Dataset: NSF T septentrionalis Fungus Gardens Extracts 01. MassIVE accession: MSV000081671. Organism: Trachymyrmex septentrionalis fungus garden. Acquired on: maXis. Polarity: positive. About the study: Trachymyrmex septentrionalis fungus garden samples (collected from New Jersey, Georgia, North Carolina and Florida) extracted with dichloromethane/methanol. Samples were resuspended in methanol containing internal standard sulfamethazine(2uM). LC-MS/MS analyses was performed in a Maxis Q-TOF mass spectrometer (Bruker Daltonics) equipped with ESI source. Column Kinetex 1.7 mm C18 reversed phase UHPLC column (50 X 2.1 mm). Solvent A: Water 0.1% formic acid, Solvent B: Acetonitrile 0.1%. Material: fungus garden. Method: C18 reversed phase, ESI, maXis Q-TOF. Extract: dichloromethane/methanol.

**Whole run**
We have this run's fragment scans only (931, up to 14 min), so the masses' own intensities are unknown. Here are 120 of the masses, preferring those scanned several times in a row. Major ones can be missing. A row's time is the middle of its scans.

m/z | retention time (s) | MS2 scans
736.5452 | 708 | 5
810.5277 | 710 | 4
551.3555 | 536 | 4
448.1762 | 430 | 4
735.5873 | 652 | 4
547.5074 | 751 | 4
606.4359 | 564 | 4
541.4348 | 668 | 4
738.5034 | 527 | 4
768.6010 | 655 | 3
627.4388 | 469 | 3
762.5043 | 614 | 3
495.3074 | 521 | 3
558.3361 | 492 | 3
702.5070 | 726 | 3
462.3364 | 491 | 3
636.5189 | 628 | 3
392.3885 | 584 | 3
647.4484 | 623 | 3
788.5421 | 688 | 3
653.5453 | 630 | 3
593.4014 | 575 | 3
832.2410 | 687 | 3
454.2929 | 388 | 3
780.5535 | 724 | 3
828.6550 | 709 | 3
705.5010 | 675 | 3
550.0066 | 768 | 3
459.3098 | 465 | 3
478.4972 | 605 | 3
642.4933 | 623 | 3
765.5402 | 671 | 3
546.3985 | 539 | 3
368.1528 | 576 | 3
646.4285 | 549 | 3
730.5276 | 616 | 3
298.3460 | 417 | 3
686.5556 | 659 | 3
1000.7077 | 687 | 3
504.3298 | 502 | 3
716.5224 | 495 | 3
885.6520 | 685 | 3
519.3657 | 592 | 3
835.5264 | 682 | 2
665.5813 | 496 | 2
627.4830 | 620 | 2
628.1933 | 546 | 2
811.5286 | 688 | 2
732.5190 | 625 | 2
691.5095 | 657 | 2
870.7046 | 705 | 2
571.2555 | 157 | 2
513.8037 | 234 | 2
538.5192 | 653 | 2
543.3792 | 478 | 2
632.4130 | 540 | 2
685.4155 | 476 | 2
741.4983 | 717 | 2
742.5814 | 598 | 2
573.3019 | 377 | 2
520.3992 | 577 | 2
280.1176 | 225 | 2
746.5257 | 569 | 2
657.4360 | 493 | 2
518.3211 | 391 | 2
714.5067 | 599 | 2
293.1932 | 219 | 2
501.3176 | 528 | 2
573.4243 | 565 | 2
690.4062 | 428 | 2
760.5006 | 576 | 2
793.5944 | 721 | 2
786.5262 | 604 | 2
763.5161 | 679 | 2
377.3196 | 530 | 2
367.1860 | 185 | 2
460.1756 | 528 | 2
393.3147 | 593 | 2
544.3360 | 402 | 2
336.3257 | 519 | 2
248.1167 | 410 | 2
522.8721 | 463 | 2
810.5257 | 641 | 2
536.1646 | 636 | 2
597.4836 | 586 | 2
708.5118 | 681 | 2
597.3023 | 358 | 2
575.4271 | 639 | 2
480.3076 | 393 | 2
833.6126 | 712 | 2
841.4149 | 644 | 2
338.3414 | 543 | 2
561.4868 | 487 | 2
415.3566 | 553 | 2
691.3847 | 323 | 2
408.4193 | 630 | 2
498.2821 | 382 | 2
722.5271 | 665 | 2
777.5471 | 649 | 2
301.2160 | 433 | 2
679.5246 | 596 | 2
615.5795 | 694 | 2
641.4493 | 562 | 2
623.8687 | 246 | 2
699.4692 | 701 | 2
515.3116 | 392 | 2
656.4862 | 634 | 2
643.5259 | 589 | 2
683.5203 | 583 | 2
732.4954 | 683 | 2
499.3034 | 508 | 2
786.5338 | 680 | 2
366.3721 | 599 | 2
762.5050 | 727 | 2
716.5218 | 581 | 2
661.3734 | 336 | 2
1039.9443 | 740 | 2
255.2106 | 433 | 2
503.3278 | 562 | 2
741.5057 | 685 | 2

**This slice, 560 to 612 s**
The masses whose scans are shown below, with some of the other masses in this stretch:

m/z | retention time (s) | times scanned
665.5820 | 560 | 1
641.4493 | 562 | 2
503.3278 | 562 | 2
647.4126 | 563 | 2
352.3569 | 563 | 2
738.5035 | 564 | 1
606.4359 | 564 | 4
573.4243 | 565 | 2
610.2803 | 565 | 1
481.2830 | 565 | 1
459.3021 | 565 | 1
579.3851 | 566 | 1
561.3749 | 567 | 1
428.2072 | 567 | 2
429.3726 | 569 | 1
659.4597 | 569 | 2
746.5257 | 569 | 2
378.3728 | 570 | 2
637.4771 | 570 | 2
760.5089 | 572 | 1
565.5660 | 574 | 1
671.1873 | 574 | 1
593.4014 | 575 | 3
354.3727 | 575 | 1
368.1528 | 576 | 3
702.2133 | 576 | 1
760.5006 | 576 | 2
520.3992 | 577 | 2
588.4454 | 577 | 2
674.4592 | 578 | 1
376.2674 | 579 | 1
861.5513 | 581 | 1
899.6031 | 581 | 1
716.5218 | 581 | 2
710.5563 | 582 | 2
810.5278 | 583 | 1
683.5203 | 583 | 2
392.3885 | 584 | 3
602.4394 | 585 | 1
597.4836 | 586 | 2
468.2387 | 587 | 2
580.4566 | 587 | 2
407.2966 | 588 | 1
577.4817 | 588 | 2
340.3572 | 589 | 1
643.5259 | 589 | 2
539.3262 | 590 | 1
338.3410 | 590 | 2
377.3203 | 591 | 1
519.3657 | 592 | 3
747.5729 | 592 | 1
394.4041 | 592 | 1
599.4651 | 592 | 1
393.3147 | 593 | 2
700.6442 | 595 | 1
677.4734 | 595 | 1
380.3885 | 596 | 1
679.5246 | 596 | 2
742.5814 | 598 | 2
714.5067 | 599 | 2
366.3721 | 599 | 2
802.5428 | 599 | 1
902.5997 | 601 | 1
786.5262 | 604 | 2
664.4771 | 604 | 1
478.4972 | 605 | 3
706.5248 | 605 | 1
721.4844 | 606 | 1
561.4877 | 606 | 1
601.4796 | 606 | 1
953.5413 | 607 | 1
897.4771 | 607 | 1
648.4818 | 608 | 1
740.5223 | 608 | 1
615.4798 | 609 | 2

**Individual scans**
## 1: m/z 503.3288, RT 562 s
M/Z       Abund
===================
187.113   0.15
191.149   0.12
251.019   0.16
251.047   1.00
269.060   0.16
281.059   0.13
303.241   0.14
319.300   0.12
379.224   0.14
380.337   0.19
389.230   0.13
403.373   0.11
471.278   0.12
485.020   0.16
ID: Tentative composition C30H48O4P+. This scan alone may not settle the call.

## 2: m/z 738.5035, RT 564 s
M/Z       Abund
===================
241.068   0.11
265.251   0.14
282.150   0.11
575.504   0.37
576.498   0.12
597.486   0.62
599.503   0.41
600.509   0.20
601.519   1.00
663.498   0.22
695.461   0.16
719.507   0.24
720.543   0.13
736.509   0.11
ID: Tentatively the lipid PE 34:2 (C39H74NO8P, [M+Na]+). Confidence 0.58.
Peak formulas, by exact mass: 695.461 C37H69NaO8P+ | 599.503 C37H68NaO4+ | 575.504 C37H67O4+ | 265.251 C16H34NaO+

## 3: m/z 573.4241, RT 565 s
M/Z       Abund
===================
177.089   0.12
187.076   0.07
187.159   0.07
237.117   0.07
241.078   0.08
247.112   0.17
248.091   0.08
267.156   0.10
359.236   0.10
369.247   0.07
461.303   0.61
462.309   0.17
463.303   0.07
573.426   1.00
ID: Tentative composition C32H58N2NaO5+. Another ion of the same compound would help confirm this.

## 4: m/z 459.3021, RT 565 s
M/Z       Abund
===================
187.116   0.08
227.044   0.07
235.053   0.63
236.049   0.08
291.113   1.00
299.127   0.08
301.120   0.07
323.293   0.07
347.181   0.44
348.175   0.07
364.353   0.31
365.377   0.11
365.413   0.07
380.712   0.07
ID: Tentative composition C28H44O3P+. This scan alone may not settle the call.

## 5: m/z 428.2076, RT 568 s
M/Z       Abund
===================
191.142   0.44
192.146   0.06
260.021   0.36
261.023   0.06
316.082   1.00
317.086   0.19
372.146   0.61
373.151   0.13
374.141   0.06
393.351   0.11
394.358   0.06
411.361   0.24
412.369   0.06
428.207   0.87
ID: Ion C25H34NOS2+, likely [M+H]+ of C25H33NOS2; structure open. Confidence 0.94. Likely class: Benzothiazoles.
Peak formulas, by exact mass: 428.207 C25H34NOS2+ precursor | 372.146 C21H26NOS2+ | 316.082 C17H18NOS2+ | 191.142 C13H19O+

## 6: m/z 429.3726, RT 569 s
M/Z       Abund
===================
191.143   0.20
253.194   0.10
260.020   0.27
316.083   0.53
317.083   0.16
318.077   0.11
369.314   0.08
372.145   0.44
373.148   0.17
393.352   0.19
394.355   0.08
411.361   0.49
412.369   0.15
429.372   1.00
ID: Ion C29H49O2+, likely [M+H]+ of C29H48O2; structure open.

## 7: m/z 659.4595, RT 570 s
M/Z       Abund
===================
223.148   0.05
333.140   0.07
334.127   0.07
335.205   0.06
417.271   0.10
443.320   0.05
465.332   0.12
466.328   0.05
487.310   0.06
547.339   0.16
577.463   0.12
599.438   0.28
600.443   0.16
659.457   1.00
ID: Ion C36H64N2NaO7+, likely [M+Na]+ of C36H64N2O7; structure open. Confidence 0.83. Likely class: Carboxylic acids and derivatives. This scan alone may not settle the call.
Peak formulas, by exact mass: 599.438 C34H60N2NaO5+ | 466.328 C28H45NNaO3+ | 417.271 C22H38N2NaO4+ | 335.205 C16H31O7+ | 334.127 C17H20NO6+ | 223.148 C17H19+

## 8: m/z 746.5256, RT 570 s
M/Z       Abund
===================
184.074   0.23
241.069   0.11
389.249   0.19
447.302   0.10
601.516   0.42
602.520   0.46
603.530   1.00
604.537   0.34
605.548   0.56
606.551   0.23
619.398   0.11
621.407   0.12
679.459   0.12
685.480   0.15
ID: Tentative composition C36H76NO14+. This spectrum alone may not be enough to confirm it.

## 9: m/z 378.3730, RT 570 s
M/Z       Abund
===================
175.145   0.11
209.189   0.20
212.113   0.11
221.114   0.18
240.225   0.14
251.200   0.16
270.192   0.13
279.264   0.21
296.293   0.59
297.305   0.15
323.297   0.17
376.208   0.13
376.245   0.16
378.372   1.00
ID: Tentative composition C25H48NO+.

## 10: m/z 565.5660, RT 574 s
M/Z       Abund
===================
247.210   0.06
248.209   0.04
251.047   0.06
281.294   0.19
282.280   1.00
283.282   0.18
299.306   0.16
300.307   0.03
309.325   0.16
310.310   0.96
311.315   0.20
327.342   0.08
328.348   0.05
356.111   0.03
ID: [M+H]+ of C36H72N2O2; probably N-[2-(hexadecanoylamino)ethyl]octadecanamide, CCCCCCCCCCCCCCCCCC(=O)NCCNC(=O)CCCCCCCCCCCCCCC or a near isomer. Confidence 0.72.
Peak formulas, by exact mass: 310.310 C20H40NO+ | 309.325 C20H41N2+ | 299.306 C18H39N2O+ | 282.280 C18H36NO+ | 281.294 C18H37N2+

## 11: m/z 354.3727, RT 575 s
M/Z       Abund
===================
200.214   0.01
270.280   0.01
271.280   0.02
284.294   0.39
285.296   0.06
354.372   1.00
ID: Ion C23H48NO+, likely [M+H]+ of C23H47NO; structure open. This scan alone may not settle the call. Confidence 0.83.
Peak formulas, by exact mass: 354.372 C23H48NO+ precursor | 284.294 C18H38NO+

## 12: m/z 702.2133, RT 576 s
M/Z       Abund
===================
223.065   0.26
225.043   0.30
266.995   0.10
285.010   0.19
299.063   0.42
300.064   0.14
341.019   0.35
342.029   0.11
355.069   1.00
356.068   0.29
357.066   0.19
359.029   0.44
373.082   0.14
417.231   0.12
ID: Likely siloxane background ion. Confidence 0.95.

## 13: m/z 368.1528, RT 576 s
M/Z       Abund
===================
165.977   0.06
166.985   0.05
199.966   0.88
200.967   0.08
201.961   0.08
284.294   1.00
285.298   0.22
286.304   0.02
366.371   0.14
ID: Tentative composition C19H30NS3+. Some main peaks are unassigned, so the spectrum may be mixed.

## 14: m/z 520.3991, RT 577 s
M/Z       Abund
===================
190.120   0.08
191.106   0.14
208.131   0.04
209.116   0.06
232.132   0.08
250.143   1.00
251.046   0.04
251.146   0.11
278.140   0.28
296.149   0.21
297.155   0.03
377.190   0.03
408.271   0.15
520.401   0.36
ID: Tentative composition C31H54NO5+. This scan alone may not settle the call. Confidence 0.77.
Peak formulas, by exact mass: 520.401 C31H54NO5+ precursor | 296.149 C15H22NO5+ | 250.143 C14H20NO3+ | 232.132 C14H18NO2+ | 191.106 C12H15O2+

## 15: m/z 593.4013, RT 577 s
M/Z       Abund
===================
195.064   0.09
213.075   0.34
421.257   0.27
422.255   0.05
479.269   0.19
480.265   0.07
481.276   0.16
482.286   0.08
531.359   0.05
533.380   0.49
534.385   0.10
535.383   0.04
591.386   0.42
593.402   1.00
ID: Tentatively tris(2-ethylhexyl) 2-acetyloxypropane-1,2,3-tricarboxylate, CCCCC(CC)COC(=O)CC(CC(=O)OCC(CC)CCCC)(OC(C)=O)C(=O)OCC(CC)CCCC (C32H58O8, [M+Na]+). Confidence 0.55. Likely class: Carboxylic acids and derivatives.
Peak formulas, by exact mass: 593.402 C32H58NaO8+ precursor | 533.380 C30H54NaO6+ | 481.276 C24H42NaO8+ | 421.257 C22H38NaO6+ | 213.075 C10H13O5+ | 195.064 C10H11O4+
Possible structures for C32H58O8 [M+Na]+ (probability): tris(2-ethylhexyl) 2-acetyloxypropane-1,2,3-tricarboxylate, CCCCC(CC)COC(=O)CC(CC(=O)OCC(CC)CCCC)(OC(C)=O)C(=O)OCC(CC)CCCC 0.55 | CC(=O)OC(CC(=O)OCCCCCC(C)C)(CC(=O)OCCCCCC(C)C)C(=O)OCCCCCC(C)C 0.06 | none of these 0.39

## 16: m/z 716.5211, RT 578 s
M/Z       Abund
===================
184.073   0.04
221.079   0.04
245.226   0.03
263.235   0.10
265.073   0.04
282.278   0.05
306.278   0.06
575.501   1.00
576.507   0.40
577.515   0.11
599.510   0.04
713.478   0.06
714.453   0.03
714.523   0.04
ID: PE 34:2, C39H74NO8P, [M+H]+; phosphatidylethanolamine by its class-specific fragments.
Peak formulas, by exact mass: 575.501 C37H67O4+ | 306.278 C20H36NO+ | 282.278 C18H36NO+

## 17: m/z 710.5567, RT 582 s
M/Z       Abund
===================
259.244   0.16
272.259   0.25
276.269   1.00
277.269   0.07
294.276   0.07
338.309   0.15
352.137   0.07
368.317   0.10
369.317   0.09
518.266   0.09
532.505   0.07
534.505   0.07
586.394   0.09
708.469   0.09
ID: Composition C41H76NO8+; not identified further. Confidence 0.98. Likely class: Sphingolipids.
Peak formulas, by exact mass: 534.505 C38H64N+ | 368.317 C22H42NO3+ | 276.269 C19H34N+ | 272.259 C16H34NO2+

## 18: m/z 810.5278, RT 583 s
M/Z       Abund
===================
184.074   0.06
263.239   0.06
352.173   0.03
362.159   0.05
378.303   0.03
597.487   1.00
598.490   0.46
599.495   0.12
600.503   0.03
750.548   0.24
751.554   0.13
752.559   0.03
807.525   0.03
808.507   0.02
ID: Tentative composition C44H77NO10P+. Confidence 0.65.
Peak formulas, by exact mass: 362.159 C19H24NO6+ | 184.074 C5H15NO4P+

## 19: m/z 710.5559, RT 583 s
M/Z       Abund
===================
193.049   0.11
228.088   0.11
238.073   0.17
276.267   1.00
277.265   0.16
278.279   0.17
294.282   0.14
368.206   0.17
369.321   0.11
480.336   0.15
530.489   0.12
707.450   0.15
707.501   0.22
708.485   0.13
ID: Composition C41H76NO8+; not identified further.

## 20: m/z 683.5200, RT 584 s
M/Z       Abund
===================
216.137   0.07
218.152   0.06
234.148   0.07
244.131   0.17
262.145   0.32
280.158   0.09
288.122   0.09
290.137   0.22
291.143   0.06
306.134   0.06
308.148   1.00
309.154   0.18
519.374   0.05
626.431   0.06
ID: Tentative composition C38H71N2O8+. Another ion of the same compound would help confirm this. Confidence 0.70.
Peak formulas, by exact mass: 308.148 C16H22NO5+ | 306.134 C16H20NO5+ | 290.137 C16H20NO4+ | 288.122 C16H18NO4+ | 262.145 C15H20NO3+ | 234.148 C14H20NO2+ | 216.137 C14H18NO+

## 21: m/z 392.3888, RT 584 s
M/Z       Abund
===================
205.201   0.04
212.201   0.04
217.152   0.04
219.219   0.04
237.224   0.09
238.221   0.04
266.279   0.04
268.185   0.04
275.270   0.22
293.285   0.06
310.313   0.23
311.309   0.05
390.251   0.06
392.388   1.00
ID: Tentative composition C26H50NO+. This scan alone may not settle the call.

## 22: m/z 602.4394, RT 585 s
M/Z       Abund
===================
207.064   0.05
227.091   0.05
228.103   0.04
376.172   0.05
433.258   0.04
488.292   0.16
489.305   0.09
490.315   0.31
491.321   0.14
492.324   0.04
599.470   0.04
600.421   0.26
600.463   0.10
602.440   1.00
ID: Tentative composition C34H61NNaO6+. This scan alone may not settle the call.

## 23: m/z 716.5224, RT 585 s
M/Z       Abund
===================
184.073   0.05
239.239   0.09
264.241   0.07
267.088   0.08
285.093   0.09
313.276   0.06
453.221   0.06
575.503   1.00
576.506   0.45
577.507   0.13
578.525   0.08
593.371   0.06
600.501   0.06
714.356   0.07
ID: Composition C39H75NO8P+; not identified further. Confidence 1.00. Likely class: Glycerophospholipids.
Peak formulas, by exact mass: 575.503 C37H67O4+ | 184.073 C5H15NO4P+

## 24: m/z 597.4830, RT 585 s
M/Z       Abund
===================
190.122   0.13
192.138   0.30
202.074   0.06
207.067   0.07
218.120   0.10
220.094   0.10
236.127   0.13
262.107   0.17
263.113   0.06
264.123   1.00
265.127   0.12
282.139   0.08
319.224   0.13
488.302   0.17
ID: Tentative composition C34H65N2O6+. Another ion of the same compound would help confirm this. Confidence 0.71.
Peak formulas, by exact mass: 264.123 C14H18NO4+ | 262.107 C14H16NO4+ | 236.127 C13H18NO3+ | 192.138 C12H18NO+ | 190.122 C12H16NO+

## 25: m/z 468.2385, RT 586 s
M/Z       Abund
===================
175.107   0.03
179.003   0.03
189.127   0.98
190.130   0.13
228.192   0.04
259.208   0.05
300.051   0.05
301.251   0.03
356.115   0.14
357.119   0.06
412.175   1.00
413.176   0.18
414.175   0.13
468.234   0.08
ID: Tentative composition C27H34NO6+. This scan alone may not settle the call. Confidence 0.73.
Peak formulas, by exact mass: 468.234 C27H34NO6+ precursor | 412.175 C23H26NO6+ | 300.051 C15H10NO6+ | 189.127 C13H17O+

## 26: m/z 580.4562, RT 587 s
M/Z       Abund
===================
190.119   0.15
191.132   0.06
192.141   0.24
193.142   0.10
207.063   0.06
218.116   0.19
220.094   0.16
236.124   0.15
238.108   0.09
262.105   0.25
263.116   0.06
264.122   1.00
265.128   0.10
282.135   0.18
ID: Tentative composition C34H62NO6+. Another ion of the same compound would help confirm this. Confidence 0.71.
Peak formulas, by exact mass: 264.122 C14H18NO4+ | 238.108 C12H16NO4+

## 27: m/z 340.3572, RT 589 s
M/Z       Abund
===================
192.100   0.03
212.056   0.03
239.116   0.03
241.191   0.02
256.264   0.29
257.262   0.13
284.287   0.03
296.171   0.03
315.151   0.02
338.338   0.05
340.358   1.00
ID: Composition C22H46NO+; not identified further. This scan alone may not settle the call. Confidence 0.92.
Peak formulas, by exact mass: 340.358 C22H46NO+ precursor | 256.264 C16H34NO+

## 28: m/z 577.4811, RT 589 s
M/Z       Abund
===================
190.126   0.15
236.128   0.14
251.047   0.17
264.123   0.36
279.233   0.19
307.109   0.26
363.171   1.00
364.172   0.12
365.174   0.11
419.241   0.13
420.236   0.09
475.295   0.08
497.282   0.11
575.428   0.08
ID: Tentative composition C36H65O5+. This scan alone may not settle the call. Some main peaks are unassigned, so the spectrum may be mixed.

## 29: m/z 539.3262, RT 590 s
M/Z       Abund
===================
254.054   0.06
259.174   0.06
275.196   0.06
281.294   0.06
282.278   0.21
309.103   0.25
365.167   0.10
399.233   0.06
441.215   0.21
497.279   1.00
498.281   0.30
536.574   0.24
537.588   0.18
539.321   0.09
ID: Tentative composition C35H43N2O3+. Confidence 0.58.
Peak formulas, by exact mass: 539.321 C35H43N2O3+ precursor | 497.279 C32H37N2O3+ | 441.215 C28H29N2O3+ | 399.233 C28H31O2+ | 309.103 C21H13N2O+

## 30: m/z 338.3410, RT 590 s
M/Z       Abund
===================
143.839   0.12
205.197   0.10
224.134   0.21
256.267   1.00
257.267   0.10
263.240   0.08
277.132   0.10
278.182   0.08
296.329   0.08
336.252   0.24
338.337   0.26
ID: Composition C22H44NO+; not identified further. This scan alone may not settle the call. Some main peaks are unassigned, so the spectrum may be mixed.

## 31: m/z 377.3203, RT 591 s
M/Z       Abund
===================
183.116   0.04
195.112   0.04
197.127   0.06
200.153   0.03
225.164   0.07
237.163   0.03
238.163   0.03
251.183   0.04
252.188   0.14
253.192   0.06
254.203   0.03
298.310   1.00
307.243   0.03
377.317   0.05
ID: Tentative composition C28H41+. This scan alone may not settle the call. Some main peaks are unassigned, so the spectrum may be mixed.

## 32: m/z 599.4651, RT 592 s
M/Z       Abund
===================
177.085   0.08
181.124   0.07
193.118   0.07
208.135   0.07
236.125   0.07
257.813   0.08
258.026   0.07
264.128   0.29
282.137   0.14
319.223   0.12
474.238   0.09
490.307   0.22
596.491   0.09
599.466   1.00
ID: Tentative composition C36H64NaO5+. Another ion of the same compound would help confirm this.

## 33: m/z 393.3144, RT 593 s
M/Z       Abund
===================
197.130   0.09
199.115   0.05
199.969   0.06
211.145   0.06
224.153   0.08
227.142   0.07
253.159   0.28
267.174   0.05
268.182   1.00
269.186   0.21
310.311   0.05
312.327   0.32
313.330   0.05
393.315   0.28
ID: Ion C28H41O+, likely [M+H]+ of C28H40O; structure open. This scan alone may not settle the call. Confidence 0.79.
Peak formulas, by exact mass: 393.315 C28H41O+ precursor | 268.182 C19H24O+• | 267.174 C19H23O+ | 253.159 C18H21O+ | 227.142 C16H19O+
Possible structures for C28H40O [M+H]+ (probability): Ergosta-4,6,8(14),22-tetraen-3-one, CC(C)C(C)C=CC(C)C1CCC2=C3C=CC4=CC(=O)CCC4(C)C3CCC21C 0.22 | C=C(C=CC(C)C1CCC2C3=CC=C4CCCCC4(C)C3CCC21C)C(C)C=O 0.05 | CC(C)C(C)C=CC(C)C1C=CC2C3=C(CCC21C)C1(C)CCC(=O)CC1=CC3 (in silico) 0.03 | none of these 0.70

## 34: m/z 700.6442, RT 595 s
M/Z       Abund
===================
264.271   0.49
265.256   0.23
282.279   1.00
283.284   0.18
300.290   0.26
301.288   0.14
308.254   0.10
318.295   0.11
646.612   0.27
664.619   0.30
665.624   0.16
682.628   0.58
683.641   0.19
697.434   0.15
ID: Composition C42H86NO6+; not identified further. This scan alone may not settle the call.

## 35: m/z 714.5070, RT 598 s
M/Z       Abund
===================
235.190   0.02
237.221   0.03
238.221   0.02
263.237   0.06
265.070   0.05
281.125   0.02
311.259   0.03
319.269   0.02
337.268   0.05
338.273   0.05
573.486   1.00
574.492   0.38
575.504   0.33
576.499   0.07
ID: phosphatidylethanolamine; PE 34:3; C39H72NO8P; [M+H]+.
Peak formulas, by exact mass: 575.504 C37H67O4+ | 573.486 C37H65O4+ | 263.237 C18H31O+

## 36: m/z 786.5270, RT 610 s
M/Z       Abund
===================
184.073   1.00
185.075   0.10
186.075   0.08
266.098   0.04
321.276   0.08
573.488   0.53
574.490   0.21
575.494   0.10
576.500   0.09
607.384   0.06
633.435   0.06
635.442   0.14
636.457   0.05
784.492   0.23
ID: Composition C42H77NO10P+; not identified further. Confidence 0.91. Likely class: Glycerophospholipids.
Peak formulas, by exact mass: 636.457 C33H67NO8P+ | 635.442 C37H64O6P+ | 576.500 C36H66NO4+ | 573.488 C37H65O4+ | 184.073 C5H15NO4P+

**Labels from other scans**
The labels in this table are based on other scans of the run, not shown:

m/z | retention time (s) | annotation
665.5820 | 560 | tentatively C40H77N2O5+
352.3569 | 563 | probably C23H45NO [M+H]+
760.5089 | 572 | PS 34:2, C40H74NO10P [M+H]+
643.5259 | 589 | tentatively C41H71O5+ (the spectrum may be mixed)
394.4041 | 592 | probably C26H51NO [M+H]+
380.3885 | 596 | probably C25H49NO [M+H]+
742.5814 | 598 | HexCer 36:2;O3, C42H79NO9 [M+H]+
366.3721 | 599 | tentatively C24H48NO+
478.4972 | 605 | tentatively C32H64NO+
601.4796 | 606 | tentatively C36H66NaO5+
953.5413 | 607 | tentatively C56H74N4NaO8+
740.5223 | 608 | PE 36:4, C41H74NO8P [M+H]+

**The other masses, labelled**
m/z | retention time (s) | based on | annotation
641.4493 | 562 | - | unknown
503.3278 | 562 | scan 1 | tentatively C30H48O4P+
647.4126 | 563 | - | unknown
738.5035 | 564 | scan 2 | tentatively PE 34:2, C39H74NO8P [M+Na]+
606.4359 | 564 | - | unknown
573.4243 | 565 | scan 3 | tentatively C32H58N2NaO5+
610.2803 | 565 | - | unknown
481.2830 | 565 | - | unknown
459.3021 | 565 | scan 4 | tentatively C28H44O3P+
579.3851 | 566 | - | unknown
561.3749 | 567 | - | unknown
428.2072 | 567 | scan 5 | probably C25H33NOS2 [M+H]+
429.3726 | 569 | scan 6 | probably C29H48O2 [M+H]+
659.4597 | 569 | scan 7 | probably C36H64N2O7 [M+Na]+
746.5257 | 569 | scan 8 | tentatively C36H76NO14+
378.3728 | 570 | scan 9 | tentatively C25H48NO+
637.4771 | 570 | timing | probably [M+H]+ of the molecule that gives 659.4597 (C36H64N2O7)
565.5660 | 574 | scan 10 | likely N-[2-(hexadecanoylamino)ethyl]octadecanamide or an isomer, C36H72N2O2 [M+H]+, usually a lab contaminant
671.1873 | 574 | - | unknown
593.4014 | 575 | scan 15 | tentatively tris(2-ethylhexyl) 2-acetyloxypropane-1,2,3-tricarboxylate, C32H58O8 [M+Na]+, usually a lab contaminant
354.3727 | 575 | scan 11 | probably C23H47NO [M+H]+
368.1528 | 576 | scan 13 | tentatively C19H30NS3+ (the spectrum may be mixed)
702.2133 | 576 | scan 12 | probably a siloxane background ion
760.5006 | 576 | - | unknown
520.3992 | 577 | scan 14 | tentatively C31H54NO5+
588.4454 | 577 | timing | probably [M+NH4]+ of the molecule that gives 593.4014 (C32H58O8), usually a lab contaminant
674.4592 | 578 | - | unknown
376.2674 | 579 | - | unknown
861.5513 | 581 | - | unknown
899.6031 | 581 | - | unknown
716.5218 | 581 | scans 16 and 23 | PE 34:2, C39H74NO8P [M+H]+
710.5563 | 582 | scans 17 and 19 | C41H76NO8+
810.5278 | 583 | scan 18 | tentatively C44H77NO10P+
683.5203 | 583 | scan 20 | tentatively C38H71N2O8+
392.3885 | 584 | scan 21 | tentatively C26H50NO+
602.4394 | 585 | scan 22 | tentatively C34H61NNaO6+
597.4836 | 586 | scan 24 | tentatively C34H65N2O6+
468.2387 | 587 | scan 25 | tentatively C27H34NO6+
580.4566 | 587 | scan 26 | tentatively C34H62NO6+
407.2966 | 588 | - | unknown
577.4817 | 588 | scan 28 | tentatively C36H65O5+ (the spectrum may be mixed)
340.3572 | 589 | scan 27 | probably C22H46NO+
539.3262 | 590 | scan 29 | tentatively C35H43N2O3+
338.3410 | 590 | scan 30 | probably C22H44NO+ (the spectrum may be mixed)
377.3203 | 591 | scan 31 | tentatively C28H41+ (the spectrum may be mixed)
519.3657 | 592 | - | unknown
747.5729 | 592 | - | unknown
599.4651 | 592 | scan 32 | tentatively C36H64NaO5+
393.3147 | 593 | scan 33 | probably C28H40O [M+H]+
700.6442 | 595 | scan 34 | probably C42H86NO6+
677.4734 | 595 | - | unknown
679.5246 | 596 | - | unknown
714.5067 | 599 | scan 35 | PE 34:3, C39H72NO8P [M+H]+
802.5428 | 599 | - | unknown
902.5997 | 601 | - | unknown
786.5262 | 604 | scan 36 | C42H77NO10P+
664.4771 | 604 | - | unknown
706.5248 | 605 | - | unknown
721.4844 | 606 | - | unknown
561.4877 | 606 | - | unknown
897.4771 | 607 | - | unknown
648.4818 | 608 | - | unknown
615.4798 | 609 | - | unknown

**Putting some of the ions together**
- At 569 s, 2 masses probably come from one molecule, C36H64N2O7: 659.4597 [M+Na]+ and 637.4771 [M+H]+.
- At 575 s, 2 masses probably come from one molecule, tentatively tris(2-ethylhexyl) 2-acetyloxypropane-1,2,3-tricarboxylate (C32H58O8), usually a lab contaminant: 593.4014 [M+Na]+ and 588.4454 [M+NH4]+.